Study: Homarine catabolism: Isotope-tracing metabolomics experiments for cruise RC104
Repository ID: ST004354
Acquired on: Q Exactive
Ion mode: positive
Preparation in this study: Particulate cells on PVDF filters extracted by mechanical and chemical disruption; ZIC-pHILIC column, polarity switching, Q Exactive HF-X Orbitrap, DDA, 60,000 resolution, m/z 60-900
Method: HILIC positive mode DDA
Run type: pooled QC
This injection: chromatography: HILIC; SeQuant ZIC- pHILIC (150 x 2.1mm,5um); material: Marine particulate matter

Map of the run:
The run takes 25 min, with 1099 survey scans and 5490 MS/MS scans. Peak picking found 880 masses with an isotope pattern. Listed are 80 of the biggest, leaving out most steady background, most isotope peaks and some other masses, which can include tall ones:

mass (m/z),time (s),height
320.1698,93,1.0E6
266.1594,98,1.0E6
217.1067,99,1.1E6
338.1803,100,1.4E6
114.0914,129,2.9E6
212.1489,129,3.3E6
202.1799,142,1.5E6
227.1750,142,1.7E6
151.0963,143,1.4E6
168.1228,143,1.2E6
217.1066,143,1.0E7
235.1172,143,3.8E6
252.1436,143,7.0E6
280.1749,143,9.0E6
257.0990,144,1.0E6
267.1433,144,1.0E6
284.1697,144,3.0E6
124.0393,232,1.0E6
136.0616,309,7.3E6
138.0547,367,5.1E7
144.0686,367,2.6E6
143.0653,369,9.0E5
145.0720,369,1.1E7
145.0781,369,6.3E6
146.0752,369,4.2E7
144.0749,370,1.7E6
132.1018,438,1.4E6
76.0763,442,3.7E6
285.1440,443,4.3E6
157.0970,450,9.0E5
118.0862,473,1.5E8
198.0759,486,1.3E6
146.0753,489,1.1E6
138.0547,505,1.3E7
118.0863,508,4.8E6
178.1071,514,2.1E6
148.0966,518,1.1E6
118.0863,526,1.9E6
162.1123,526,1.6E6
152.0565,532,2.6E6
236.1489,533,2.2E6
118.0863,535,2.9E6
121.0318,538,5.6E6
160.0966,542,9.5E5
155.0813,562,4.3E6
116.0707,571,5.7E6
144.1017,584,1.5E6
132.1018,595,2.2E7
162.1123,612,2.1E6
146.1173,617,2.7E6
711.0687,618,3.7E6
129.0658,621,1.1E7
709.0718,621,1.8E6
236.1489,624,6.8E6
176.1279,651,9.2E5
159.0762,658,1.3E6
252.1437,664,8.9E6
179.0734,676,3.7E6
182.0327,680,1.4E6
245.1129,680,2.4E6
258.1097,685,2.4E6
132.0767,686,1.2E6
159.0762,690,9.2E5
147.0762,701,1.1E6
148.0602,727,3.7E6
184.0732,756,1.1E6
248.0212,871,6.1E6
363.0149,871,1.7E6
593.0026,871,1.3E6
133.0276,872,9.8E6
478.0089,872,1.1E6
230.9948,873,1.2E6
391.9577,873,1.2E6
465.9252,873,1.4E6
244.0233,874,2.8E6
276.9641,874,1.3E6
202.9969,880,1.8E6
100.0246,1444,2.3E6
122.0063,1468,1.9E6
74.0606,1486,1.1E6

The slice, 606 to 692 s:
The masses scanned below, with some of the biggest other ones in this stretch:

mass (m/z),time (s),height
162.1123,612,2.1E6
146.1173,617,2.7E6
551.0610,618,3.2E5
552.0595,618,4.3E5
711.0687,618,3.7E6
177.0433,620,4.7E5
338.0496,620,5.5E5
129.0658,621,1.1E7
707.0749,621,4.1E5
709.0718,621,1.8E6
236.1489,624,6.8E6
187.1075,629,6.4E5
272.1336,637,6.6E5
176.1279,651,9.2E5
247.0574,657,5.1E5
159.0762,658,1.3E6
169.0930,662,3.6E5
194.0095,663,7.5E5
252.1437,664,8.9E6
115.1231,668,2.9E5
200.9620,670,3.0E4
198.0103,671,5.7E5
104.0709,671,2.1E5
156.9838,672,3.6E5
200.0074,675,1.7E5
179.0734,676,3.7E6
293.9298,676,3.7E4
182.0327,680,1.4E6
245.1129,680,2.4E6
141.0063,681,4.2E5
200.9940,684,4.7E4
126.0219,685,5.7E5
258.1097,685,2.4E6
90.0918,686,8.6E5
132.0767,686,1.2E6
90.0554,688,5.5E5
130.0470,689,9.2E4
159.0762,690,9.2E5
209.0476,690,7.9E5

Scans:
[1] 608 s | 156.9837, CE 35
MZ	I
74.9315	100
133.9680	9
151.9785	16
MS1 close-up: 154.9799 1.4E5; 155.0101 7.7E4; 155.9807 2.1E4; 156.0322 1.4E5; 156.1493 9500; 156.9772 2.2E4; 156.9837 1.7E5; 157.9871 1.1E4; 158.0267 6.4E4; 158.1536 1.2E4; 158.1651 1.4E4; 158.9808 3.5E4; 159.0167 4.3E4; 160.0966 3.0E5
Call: Reads as inorganic or metal-containing ion. Confidence 0.80.

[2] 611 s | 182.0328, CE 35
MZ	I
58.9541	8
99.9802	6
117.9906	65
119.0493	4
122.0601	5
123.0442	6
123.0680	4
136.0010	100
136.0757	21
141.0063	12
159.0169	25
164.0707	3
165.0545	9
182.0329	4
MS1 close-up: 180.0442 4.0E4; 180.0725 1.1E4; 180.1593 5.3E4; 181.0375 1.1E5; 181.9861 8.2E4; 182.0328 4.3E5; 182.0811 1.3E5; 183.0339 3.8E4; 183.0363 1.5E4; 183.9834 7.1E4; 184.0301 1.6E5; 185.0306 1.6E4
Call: Unassigned.

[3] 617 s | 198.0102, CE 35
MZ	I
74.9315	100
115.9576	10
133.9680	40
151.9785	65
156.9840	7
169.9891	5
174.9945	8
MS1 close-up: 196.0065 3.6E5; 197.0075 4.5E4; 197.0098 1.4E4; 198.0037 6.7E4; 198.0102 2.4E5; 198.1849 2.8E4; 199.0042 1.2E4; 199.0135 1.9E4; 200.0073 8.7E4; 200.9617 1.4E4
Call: Reads as inorganic or metal-containing ion. Confidence 0.80.

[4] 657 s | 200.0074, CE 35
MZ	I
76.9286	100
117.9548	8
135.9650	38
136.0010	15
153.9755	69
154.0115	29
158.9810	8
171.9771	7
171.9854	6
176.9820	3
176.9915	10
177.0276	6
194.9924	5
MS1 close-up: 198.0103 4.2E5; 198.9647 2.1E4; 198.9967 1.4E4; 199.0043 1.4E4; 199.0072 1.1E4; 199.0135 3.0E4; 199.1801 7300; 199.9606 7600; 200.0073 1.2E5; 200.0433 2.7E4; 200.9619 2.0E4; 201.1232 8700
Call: Reads as inorganic or metal-containing ion. Confidence 0.80.

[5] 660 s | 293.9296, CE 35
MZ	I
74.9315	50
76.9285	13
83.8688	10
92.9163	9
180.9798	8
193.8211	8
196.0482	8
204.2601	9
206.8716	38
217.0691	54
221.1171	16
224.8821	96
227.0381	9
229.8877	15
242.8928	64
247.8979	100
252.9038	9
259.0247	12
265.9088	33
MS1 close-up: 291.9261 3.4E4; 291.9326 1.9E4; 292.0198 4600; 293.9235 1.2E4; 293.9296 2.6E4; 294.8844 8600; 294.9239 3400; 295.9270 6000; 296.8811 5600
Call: Reads as inorganic or metal-containing ion. Confidence 0.80.

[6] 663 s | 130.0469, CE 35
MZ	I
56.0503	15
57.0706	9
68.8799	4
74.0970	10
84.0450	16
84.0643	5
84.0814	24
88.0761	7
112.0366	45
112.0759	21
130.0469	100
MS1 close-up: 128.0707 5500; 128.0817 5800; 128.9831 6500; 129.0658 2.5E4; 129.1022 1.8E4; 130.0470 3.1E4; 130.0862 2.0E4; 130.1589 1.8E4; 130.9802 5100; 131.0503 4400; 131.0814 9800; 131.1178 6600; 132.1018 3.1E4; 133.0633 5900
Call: Neutral losses: H2O to 112.0366. The spectrum may be mixed.

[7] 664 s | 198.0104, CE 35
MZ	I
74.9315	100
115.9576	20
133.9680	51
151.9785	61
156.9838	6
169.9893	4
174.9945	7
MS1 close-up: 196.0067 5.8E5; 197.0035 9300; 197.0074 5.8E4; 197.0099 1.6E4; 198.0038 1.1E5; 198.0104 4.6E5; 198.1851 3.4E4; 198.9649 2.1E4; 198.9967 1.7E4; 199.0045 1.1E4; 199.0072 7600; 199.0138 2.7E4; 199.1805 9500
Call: Reads as inorganic or metal-containing ion. Confidence 0.80.

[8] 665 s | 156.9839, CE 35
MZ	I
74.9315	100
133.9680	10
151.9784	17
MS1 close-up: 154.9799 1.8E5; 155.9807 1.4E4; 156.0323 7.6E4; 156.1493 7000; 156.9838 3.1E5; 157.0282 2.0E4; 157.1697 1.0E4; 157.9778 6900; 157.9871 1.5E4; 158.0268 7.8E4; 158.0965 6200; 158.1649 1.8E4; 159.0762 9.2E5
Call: Reads as inorganic or metal-containing ion. Confidence 0.80.

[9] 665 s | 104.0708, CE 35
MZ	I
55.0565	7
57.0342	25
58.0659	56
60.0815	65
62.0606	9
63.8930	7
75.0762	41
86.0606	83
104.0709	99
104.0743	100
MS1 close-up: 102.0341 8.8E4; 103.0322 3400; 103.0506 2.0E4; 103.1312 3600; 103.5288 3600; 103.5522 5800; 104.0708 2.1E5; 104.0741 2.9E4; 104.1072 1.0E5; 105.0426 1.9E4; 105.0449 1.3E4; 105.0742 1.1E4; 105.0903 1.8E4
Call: Neutral losses: H2O to 86.0606, C2H2O to 62.0606, CO2 to 60.0815, CH2O2 to 58.0659. Likely 3-aminoisobutanoic acid, CC(CN)C(=O)O (C4H9NO2, [M+H]+). Confidence 0.71.
Possible structures for C4H9NO2 [M+H]+ (probability): 3-aminoisobutanoic acid, CC(CN)C(=O)O, p=71%; none of these, p=29%

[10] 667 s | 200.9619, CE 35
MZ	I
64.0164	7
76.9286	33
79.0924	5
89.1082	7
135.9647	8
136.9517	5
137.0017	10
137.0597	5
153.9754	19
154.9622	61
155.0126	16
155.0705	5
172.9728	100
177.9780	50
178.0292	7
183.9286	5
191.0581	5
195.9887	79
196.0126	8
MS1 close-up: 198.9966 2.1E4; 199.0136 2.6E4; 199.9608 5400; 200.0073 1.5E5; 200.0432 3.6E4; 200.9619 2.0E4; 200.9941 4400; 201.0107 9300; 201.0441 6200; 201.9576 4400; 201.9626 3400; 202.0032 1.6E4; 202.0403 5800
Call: Reads as inorganic or metal-containing ion. Confidence 0.80.

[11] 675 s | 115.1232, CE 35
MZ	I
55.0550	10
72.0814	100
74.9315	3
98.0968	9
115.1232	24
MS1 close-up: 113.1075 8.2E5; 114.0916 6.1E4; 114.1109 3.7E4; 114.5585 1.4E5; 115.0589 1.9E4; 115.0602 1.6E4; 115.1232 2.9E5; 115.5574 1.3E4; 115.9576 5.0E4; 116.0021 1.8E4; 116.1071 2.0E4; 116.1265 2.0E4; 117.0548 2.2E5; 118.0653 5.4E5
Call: Ion C6H15N2+, likely [M+H]+ of C6H14N2; structure open. Confidence 0.74.
Possible structures for C6H14N2 [M+H]+ (probability): 2,4,5-trimethylimidazolidine, CC1NC(C)C(C)N1, p=5%; 2-methyl-1,3-diazepane, CC1NCCCCN1, p=4%; N'-ethenylbutane-1,4-diamine, C=CNCCCCN, p=4%; 2-(aziridin-1-yl)-2-methylpropan-1-amine, CC(C)(CN)N1CC1, p=3%; none of these, p=84%

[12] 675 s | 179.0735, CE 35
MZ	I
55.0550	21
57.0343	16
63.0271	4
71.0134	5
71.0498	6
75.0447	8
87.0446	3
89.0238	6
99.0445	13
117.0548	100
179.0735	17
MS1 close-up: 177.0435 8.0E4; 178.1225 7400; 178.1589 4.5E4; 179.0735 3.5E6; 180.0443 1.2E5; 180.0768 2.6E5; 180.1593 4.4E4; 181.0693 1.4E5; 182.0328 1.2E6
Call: C7H14O3S, [M+H]+, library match (level 2). SMILES C[S+](C)CCC(O)CC(=O)[O-]

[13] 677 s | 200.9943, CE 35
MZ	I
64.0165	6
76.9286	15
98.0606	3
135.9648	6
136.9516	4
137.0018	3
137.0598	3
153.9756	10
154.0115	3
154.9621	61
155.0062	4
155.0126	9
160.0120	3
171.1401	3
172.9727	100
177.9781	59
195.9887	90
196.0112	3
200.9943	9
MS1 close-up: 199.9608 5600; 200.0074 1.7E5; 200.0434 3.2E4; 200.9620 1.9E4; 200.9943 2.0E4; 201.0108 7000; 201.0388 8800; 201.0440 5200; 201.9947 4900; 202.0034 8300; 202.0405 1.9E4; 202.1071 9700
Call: Reads as inorganic or metal-containing ion. Confidence 0.80. The spectrum may be mixed.

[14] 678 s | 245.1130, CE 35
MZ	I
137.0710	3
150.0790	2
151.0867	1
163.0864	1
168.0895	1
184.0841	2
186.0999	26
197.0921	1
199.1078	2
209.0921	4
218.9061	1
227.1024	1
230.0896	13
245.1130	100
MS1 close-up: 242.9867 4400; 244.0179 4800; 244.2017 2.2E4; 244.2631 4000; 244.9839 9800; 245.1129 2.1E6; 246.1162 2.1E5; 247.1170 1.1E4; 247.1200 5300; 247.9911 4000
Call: Neutral losses: 2 H2O to 209.0921. Likely Palythine, COC1=C(NCC(=O)O)CC(O)(CO)CC1=N (C10H16N2O5, [M+H]+). Confidence 0.79. Class: Carboxylic acids and derivatives.
Possible structures for C10H16N2O5 [M+H]+ (probability): Palythine, COC1=C(NCC(=O)O)CC(O)(CO)CC1=N, p=79%; none of these, p=21%

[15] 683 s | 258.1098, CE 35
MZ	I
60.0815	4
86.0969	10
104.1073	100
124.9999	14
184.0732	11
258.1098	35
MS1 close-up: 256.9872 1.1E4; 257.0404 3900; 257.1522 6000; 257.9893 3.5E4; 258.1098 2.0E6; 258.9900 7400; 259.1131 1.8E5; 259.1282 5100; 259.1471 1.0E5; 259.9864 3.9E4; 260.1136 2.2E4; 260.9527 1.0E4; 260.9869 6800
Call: Putatively Glycero-3-phosphocholine (C8H21NO6P, [M]+): C[N+](C)(C)CCOP(=O)(O)OCC(O)CO

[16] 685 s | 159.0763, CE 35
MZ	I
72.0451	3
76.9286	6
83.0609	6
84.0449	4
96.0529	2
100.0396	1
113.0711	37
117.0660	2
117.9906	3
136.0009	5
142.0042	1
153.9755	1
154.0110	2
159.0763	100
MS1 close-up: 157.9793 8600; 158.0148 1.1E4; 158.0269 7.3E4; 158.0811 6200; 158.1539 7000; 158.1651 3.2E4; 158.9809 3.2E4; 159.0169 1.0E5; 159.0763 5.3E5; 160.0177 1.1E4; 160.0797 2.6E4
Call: Formula C6H10N2O3, ion [M+H]+. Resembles 5-hydroxyectoine (CC1=NC(C(=O)O)C(O)CN1) but not peak for peak; possibly an isomer.

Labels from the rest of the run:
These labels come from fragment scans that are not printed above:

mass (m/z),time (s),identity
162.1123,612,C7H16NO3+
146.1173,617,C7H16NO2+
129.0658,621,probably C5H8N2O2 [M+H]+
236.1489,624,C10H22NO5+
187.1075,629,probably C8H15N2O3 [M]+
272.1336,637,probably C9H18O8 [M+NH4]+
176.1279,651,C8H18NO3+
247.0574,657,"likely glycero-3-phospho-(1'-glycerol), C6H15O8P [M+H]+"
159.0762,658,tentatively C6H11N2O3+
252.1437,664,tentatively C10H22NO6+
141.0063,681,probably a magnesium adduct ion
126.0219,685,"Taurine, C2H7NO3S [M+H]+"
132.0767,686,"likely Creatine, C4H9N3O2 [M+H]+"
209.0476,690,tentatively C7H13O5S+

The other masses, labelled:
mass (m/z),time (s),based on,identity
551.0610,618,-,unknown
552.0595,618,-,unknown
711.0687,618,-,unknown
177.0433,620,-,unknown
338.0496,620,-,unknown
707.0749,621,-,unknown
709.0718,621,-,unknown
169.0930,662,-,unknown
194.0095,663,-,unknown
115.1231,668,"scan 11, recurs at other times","probably C6H14N2 [M+H]+ (perhaps background, or a peak's tail)"
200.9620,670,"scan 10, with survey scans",probably an isotope peak of 198.9648
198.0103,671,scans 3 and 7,probably an inorganic or metal-containing ion
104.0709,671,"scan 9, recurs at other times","likely 3-aminoisobutanoic acid, C4H9NO2 [M+H]+ (perhaps background, or a peak's tail)"
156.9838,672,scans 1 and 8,probably an inorganic or metal-containing ion
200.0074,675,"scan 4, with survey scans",probably an isotope peak of 198.0103
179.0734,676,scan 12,"putatively C[S+](C)CCC(O)CC(=O)[O-], C7H14O3S [M+H]+"
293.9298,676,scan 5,probably an inorganic or metal-containing ion
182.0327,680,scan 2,unknown
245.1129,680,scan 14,"likely Palythine, C10H16N2O5 [M+H]+"
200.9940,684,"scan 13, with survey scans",probably an isotope peak of 198.9968
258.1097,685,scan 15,"putatively Glycero-3-phosphocholine, C8H21NO6P [M]+"
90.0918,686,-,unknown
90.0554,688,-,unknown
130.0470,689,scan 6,unknown
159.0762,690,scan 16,"tentatively 5-hydroxyectoine or an isomer, C6H10N2O3 [M+H]+"